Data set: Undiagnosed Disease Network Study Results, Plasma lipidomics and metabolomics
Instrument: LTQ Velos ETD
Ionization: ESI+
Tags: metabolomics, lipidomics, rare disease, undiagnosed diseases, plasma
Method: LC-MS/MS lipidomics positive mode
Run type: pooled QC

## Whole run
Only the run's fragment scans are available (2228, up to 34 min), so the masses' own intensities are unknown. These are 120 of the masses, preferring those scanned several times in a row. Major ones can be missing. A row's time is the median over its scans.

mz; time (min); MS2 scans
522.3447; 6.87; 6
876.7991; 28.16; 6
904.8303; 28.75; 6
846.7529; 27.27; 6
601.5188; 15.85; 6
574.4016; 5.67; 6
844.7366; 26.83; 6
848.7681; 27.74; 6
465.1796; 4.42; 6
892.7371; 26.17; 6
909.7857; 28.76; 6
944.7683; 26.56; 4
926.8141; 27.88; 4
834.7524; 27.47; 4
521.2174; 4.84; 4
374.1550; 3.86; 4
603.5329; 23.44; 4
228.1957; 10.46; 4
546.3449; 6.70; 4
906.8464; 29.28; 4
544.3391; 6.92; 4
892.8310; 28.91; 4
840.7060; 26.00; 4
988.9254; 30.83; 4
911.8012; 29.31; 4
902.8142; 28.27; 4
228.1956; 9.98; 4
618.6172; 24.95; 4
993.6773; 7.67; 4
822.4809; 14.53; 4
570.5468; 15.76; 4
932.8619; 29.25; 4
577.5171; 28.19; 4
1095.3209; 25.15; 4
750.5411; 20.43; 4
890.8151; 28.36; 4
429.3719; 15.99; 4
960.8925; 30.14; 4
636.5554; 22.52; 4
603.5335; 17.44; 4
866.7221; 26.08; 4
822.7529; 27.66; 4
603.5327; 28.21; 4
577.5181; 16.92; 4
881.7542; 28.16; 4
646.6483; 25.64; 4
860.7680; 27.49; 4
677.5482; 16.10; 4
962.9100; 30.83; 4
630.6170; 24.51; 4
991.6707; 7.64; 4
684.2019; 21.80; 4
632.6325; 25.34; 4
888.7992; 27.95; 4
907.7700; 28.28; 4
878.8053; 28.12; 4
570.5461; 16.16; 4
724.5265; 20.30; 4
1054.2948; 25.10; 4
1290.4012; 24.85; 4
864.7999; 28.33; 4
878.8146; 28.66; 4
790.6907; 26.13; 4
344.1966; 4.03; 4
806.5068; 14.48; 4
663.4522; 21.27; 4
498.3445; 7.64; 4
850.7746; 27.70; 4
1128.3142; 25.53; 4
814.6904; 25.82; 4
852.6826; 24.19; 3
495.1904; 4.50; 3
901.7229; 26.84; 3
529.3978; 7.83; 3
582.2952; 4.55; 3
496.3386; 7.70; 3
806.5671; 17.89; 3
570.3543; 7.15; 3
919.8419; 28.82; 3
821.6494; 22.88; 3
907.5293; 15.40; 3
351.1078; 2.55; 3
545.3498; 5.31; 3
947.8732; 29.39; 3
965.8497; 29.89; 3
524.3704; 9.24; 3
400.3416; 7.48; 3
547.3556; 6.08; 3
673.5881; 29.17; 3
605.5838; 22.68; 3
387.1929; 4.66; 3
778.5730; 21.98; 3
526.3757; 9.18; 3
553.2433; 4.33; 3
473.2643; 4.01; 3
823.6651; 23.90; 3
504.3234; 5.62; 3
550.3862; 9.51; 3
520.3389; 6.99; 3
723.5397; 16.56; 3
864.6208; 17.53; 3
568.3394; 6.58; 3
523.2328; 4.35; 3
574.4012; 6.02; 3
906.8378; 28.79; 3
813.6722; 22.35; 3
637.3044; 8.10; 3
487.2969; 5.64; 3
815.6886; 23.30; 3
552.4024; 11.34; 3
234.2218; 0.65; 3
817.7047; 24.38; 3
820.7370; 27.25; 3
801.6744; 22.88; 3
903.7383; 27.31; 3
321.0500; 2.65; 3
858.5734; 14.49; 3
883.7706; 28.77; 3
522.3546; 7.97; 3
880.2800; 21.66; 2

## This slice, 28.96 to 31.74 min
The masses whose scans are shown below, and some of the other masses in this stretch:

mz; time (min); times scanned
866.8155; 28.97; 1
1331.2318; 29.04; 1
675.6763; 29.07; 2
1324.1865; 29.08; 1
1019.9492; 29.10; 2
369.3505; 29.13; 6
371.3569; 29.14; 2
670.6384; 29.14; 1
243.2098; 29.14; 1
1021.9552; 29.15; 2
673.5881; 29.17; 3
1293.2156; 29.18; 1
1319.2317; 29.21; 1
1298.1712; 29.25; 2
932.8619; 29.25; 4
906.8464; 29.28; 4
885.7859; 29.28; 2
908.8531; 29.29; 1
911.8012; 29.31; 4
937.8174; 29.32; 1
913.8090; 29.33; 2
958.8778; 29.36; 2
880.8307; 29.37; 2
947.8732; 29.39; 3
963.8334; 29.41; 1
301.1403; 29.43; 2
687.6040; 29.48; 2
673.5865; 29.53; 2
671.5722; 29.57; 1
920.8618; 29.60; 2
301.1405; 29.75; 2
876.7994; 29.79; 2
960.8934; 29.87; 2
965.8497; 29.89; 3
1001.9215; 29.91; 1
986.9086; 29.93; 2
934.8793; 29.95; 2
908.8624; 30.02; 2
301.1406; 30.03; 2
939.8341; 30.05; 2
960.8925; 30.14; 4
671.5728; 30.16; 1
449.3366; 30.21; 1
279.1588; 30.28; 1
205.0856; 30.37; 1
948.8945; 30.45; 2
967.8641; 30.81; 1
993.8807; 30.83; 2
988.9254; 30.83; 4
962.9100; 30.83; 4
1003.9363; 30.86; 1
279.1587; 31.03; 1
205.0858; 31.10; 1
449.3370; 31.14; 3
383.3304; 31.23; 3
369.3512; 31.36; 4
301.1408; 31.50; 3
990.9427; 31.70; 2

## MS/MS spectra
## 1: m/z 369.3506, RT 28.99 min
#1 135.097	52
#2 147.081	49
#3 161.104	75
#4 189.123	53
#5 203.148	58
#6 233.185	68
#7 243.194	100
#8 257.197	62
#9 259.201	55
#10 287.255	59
Composition C27H45+; not identified further. A better scan would help confirm this. Much of the strong signal is not assigned to this ion.

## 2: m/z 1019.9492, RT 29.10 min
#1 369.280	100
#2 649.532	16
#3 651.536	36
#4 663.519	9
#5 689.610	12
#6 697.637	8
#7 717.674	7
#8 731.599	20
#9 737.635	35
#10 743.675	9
Ion formula probably C72H123O2+. A better scan would help confirm this.

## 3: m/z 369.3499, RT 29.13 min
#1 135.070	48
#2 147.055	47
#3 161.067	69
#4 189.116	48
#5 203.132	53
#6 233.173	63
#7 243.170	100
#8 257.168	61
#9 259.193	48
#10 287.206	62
Composition C27H45+; not identified further. A better scan would help confirm this. Much of the strong signal is not assigned to this ion.

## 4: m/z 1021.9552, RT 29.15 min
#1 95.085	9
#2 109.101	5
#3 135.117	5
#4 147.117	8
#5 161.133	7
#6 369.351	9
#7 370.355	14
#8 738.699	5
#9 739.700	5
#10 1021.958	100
Ion formula probably C72H123O2+. What was isolated is the M+2 isotope of that ion.

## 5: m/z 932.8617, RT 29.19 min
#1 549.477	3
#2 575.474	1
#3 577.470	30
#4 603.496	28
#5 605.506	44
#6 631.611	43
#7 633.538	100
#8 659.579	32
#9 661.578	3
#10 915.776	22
Ion formula probably C59H114NO6+.

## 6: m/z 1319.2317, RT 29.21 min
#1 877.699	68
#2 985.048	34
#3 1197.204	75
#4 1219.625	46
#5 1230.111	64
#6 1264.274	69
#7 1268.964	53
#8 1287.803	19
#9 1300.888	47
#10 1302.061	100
Composition C90H160NO4+; not identified further. Another ion of the same compound would help confirm this.

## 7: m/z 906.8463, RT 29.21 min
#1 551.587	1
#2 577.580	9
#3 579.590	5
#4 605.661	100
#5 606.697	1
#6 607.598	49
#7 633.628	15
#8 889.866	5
Ion C57H112NO6+, likely [M+NH4]+ of C57H108O6; structure open. Class: Glycerolipids. A better scan would help confirm this.

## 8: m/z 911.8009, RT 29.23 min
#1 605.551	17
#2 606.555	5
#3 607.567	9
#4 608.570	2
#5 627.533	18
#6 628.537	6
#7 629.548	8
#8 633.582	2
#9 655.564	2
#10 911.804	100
Comes out with scan 7, and the two masses fit one molecule, C57H108O6, as [M+NH4]+ there and [M+Na]+ here. So this ion is probably C57H108NaO6+.

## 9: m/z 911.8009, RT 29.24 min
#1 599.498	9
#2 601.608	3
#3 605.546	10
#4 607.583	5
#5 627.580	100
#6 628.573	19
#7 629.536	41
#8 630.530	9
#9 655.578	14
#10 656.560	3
Appears at about the same time as scan 7, and together they fit one molecule, C57H108O6, as [M+NH4]+ there and [M+Na]+ here. The ion is then C57H108NaO6+.

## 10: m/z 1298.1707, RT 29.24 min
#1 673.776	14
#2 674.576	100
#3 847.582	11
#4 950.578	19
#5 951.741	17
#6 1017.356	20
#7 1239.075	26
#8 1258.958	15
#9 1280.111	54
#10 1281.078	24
Ion formula probably C90H153O4+. Another ion of the same compound would help confirm this. Much of the strong signal is not assigned to this ion.

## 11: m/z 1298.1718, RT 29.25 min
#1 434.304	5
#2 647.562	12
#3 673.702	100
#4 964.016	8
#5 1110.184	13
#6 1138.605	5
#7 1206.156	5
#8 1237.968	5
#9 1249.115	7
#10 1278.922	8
Ion formula probably C90H153O4+. Another ion of the same compound would help confirm this.

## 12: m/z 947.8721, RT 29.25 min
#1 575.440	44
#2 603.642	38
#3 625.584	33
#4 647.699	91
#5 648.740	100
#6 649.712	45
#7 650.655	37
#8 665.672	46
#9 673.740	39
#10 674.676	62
Ion formula probably C59H115N2O6+. A better scan would help confirm this.

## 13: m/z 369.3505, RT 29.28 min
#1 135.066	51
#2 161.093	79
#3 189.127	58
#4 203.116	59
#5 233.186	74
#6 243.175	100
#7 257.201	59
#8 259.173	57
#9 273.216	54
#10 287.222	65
Composition C27H45+; not identified further. A better scan would help confirm this. Much of the strong signal is not assigned to this ion.

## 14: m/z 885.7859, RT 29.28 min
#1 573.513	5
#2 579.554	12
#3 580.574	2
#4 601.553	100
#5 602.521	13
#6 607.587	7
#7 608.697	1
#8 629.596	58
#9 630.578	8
Ion C55H106NaO6+, likely [M+Na]+ of C55H106O6; structure open. Class: Glycerolipids. A better scan would help confirm this.

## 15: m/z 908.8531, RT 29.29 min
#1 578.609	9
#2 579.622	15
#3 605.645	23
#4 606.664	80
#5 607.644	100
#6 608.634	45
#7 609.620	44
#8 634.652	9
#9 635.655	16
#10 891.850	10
Composition C57H112NO6+; not identified further. What was isolated is the M+2 isotope of that ion.

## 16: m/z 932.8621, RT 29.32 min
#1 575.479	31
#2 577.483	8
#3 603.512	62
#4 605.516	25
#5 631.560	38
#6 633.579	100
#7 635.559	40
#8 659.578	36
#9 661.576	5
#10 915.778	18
Ion formula probably C59H114NO6+.

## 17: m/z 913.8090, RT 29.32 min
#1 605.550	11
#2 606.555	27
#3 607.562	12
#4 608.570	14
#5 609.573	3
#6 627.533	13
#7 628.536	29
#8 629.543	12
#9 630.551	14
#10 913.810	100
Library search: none. Formula: undetermined.

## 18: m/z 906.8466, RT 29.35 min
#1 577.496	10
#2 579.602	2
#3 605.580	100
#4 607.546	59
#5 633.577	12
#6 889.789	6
Ion formula probably C57H112NO6+.

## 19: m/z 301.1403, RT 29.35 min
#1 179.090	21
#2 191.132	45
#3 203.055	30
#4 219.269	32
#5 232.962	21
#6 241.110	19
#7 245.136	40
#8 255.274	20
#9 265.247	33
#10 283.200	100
Ion formula probably C16H22NaO4+. A better scan would help confirm this.

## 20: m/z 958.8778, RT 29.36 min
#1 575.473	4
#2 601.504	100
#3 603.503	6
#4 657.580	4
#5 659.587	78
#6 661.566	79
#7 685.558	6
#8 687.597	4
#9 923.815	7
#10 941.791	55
Composition C61H116NO6+; not identified further.

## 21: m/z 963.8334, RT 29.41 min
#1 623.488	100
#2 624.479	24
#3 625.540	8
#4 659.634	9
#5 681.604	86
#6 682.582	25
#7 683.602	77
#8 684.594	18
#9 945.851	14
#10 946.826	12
Composition C61H112NaO6+; not identified further. A better scan would help confirm this.

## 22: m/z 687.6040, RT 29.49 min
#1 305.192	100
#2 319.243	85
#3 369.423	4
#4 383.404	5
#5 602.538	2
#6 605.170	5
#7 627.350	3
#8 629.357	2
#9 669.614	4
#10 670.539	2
Ion formula probably C46H80NaO2+. A better scan would help confirm this.

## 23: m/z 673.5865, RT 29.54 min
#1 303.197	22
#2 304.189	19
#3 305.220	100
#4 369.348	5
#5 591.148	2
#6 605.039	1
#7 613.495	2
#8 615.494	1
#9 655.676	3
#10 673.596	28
Composition C45H78NaO2+; not identified further. A better scan would help confirm this. Much of the strong signal is not assigned to this ion.

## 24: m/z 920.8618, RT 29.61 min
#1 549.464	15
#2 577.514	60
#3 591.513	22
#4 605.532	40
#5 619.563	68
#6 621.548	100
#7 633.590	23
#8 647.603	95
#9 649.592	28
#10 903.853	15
Composition C58H114NO6+; not identified further.

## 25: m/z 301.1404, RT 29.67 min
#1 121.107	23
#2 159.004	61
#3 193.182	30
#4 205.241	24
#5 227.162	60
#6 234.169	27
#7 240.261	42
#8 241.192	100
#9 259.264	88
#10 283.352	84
Ion formula probably C16H22NaO4+. A better scan would help confirm this. Much of the strong signal is not assigned to this ion.

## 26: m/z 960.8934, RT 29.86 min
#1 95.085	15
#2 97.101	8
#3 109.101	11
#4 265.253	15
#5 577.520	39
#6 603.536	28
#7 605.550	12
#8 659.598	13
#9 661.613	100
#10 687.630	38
Lipid: TG 58:2 (C61H114O6, [M+NH4]+). Sum composition; the individual chains are not resolved.

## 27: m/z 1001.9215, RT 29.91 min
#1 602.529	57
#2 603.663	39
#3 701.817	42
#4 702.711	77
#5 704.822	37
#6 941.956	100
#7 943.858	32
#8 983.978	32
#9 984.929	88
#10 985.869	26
Ion formula probably C63H121N2O6+. Another ion of the same compound would help confirm this.

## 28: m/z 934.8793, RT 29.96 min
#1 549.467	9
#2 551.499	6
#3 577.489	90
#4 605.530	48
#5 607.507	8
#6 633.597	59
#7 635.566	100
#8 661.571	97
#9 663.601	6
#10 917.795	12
Composition C59H116NO6+; not identified further. Much of the strong signal is not assigned to this ion.

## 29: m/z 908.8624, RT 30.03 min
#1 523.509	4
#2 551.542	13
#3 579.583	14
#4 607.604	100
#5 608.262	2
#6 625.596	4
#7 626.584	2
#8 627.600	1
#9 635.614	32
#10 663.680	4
Ion formula probably C57H114NO6+.

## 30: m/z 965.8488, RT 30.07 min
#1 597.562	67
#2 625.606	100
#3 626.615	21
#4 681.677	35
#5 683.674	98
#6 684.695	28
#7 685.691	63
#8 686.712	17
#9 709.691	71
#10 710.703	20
This mass peaks at the same time as that of scan 26, and the two masses fit one molecule, C61H114O6, as [M+NH4]+ there and [M+Na]+ here. So this ion is probably C61H114NaO6+.

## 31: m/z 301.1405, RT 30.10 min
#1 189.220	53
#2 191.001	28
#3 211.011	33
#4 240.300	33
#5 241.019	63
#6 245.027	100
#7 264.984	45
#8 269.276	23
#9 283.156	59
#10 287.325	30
Ion formula probably C16H22NaO4+. A better scan would help confirm this. Much of the strong signal is not assigned to this ion.

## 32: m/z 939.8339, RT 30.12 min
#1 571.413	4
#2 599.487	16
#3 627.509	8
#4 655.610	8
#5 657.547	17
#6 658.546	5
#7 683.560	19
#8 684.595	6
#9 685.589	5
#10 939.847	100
Ion formula probably C61H111O6+. A better scan would help confirm this.

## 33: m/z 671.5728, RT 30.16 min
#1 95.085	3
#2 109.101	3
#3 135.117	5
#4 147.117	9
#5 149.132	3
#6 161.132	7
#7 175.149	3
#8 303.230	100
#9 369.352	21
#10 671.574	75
Tentatively the lipid CE 18:2 (C45H76O2, [M+Na]+).

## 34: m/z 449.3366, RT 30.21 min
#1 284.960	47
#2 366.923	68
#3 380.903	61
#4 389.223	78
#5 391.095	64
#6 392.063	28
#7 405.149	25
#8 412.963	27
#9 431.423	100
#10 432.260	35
Ion formula probably C26H45N2O4+. A better scan would help confirm this. Much of the strong signal is not assigned to this ion.

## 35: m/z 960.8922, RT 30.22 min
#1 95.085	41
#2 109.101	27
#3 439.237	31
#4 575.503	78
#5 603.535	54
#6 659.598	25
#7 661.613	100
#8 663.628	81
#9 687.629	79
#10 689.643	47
Composition C61H118NO6+; not identified further. Class: Glycerolipids.

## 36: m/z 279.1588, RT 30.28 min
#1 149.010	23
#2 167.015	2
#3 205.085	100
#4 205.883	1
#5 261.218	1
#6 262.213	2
Ion C16H23O4+, likely [M+H]+ of C16H22O4; structure open. Class: Benzene and substituted derivatives. A better scan would help confirm this.
Structure candidates for C16H22O4 [M+H]+, most likely first:
  Octyl hydrogen phthalate, CCCCCCCCOC(=O)c1ccccc1C(=O)O (24%)
  Dibutyl phthalate, CCCCOC(=O)c1ccccc1C(=O)OCCCC (6%)
  Diisobutyl phthalate, CC(C)COC(=O)c1ccccc1C(=O)OCC(C)C (6%)
  something else (64%)

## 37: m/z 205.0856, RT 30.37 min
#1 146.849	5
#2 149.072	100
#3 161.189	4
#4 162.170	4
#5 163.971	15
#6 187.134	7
Ion formula probably C12H13O3+. A better scan would help confirm this. Much of the strong signal is not assigned to this ion.

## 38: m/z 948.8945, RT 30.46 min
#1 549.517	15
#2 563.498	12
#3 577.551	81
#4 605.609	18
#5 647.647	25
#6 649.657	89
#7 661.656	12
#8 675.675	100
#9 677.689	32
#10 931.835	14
Ion formula probably C60H118NO6+.

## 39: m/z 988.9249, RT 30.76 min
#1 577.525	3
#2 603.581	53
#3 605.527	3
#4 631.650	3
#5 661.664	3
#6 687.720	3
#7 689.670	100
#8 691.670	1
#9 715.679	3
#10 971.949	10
Composition C63H122NO6+; not identified further. Class: Glycerolipids. A better scan would help confirm this.

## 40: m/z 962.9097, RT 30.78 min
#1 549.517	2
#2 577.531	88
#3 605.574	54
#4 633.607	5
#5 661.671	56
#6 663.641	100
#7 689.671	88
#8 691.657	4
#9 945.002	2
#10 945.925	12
Composition C61H120NO6+; not identified further. A better scan would help confirm this.

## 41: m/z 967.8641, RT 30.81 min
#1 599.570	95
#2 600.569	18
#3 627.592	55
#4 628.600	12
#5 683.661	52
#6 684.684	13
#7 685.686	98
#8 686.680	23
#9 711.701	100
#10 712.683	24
Ion formula probably C63H115O6+.

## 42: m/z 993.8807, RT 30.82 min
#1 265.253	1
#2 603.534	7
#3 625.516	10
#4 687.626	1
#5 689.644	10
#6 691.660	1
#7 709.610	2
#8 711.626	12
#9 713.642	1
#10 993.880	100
Fragment formulas: 709.610 C45H82NaO4+, 691.660 C45H87O4+, 625.516 C39H70NaO4+, 603.534 C39H71O4+. Ion formula probably C63H118NaO6+.

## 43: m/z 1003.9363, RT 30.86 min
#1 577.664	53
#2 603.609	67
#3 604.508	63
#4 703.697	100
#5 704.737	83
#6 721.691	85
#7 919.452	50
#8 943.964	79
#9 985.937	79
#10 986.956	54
Ion formula probably C63H123N2O6+. Another ion of the same compound would help confirm this.

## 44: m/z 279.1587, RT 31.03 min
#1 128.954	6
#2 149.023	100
Ion C16H23O4+, likely [M+H]+ of C16H22O4; structure open. Class: Benzene and substituted derivatives. A better scan would help confirm this.
Structure candidates for C16H22O4 [M+H]+, most likely first:
  Dibutyl phthalate, CCCCOC(=O)c1ccccc1C(=O)OCCCC (25%)
  Diisobutyl phthalate, CC(C)COC(=O)c1ccccc1C(=O)OCC(C)C (6%)
  Octyl hydrogen phthalate, CCCCCCCCOC(=O)c1ccccc1C(=O)O (5%)
  something else (64%)

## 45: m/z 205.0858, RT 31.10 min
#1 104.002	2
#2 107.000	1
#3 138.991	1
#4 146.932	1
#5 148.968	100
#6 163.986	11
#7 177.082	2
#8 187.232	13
Ion formula probably C12H13O3+. A better scan would help confirm this. Much of the strong signal is not assigned to this ion.

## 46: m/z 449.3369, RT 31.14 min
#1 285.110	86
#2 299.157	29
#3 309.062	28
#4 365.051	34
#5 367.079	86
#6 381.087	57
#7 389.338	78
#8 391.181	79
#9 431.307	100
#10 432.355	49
Ion formula probably C26H45N2O4+. A better scan would help confirm this. Much of the strong signal is not assigned to this ion.

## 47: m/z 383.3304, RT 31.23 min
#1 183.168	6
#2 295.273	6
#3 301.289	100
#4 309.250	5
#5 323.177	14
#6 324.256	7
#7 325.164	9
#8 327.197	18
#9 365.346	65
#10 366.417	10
Ion formula probably C27H43O+.

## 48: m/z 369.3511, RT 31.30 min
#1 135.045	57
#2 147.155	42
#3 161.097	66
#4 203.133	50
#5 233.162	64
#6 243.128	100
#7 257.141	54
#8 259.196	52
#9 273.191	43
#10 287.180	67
Composition C27H45+; not identified further. A better scan would help confirm this. Much of the strong signal is not assigned to this ion.

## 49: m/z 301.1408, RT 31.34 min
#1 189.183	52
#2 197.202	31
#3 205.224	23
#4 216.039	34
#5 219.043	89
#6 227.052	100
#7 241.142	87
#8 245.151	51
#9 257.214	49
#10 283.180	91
Ion formula probably C16H22NaO4+. A better scan would help confirm this.

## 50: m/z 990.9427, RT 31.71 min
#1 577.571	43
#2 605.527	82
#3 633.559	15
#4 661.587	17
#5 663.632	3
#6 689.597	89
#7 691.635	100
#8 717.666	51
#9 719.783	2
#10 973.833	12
Composition C63H124NO6+; not identified further. A better scan would help confirm this. Much of the strong signal is not assigned to this ion.

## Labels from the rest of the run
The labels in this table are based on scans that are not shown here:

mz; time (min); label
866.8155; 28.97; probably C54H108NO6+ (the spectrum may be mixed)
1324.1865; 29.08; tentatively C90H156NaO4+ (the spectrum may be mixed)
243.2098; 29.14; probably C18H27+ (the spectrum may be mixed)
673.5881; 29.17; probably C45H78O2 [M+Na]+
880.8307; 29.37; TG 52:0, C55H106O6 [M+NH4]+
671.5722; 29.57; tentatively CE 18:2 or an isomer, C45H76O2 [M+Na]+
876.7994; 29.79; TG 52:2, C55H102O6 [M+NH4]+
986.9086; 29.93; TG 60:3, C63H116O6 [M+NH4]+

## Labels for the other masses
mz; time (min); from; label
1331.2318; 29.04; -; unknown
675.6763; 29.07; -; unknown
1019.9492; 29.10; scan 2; tentatively C72H123O2+
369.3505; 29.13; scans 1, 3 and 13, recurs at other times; probably C27H45+ (the spectrum may be mixed) (perhaps background, or a peak's tail)
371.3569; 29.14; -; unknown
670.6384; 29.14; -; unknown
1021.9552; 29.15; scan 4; perhaps an isotope peak of C72H123O2+
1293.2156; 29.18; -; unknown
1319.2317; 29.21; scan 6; probably C90H160NO4+
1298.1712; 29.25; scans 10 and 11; tentatively C90H153O4+ (the spectrum may be mixed)
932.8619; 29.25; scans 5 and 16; tentatively C59H114NO6+
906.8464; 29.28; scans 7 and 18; probably C57H108O6 [M+NH4]+
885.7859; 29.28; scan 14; probably C55H106O6 [M+Na]+
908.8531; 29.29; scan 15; perhaps an isotope peak of C57H112NO6+
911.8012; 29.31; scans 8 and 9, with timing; probably [M+Na]+ of the molecule that gives 906.8464 (C57H108O6)
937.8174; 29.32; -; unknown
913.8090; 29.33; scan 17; unknown
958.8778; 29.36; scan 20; C61H116NO6+
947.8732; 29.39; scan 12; tentatively C59H115N2O6+
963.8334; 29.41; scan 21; probably C61H112NaO6+
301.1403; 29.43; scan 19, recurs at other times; tentatively C16H22NaO4+ (perhaps background, or a peak's tail)
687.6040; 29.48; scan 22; tentatively C46H80NaO2+
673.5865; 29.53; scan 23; probably C45H78NaO2+ (the spectrum may be mixed)
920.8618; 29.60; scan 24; probably C58H114NO6+
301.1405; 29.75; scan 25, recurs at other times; tentatively C16H22NaO4+ (the spectrum may be mixed) (perhaps background, or a peak's tail)
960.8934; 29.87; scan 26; TG 58:2, C61H114O6 [M+NH4]+
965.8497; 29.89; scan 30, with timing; probably [M+Na]+ of the molecule that gives 960.8934 (TG 58:2)
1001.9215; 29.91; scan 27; tentatively C63H121N2O6+
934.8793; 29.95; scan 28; probably C59H116NO6+ (the spectrum may be mixed)
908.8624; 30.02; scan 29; tentatively C57H114NO6+
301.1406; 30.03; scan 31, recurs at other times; tentatively C16H22NaO4+ (the spectrum may be mixed) (perhaps background, or a peak's tail)
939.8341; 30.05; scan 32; tentatively C61H111O6+
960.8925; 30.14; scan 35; C61H118NO6+
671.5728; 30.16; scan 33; tentatively CE 18:2, C45H76O2 [M+Na]+
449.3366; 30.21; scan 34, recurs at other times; tentatively C26H45N2O4+ (the spectrum may be mixed) (perhaps background, or a peak's tail)
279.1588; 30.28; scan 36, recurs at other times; probably C16H22O4 [M+H]+ (perhaps background, or a peak's tail)
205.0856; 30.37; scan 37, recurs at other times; tentatively C12H13O3+ (the spectrum may be mixed) (perhaps background, or a peak's tail)
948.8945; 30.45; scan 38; tentatively C60H118NO6+
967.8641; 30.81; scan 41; tentatively C63H115O6+
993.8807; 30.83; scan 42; tentatively C63H118NaO6+
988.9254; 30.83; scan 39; probably C63H122NO6+
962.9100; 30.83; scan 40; probably C61H120NO6+
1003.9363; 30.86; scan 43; tentatively C63H123N2O6+
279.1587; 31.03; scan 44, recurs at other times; probably C16H22O4 [M+H]+ (perhaps background, or a peak's tail)
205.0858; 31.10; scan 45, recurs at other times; tentatively C12H13O3+ (the spectrum may be mixed) (perhaps background, or a peak's tail)
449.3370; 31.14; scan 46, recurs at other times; tentatively C26H45N2O4+ (the spectrum may be mixed) (perhaps background, or a peak's tail)
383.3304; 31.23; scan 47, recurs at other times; tentatively C27H43O+ (perhaps background, or a peak's tail)
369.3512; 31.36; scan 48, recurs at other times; probably C27H45+ (the spectrum may be mixed) (perhaps background, or a peak's tail)
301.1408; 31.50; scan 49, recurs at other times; tentatively C16H22NaO4+ (perhaps background, or a peak's tail)
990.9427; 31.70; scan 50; probably C63H124NO6+ (the spectrum may be mixed)

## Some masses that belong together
- At 29.28 min, 2 masses probably come from one molecule, C57H108O6: 906.8464 [M+NH4]+ and 911.8012 [M+Na]+.
- At 29.87 min, 2 masses probably come from one molecule, TG 58:2 (C61H114O6): 960.8934 [M+NH4]+ and 965.8497 [M+Na]+.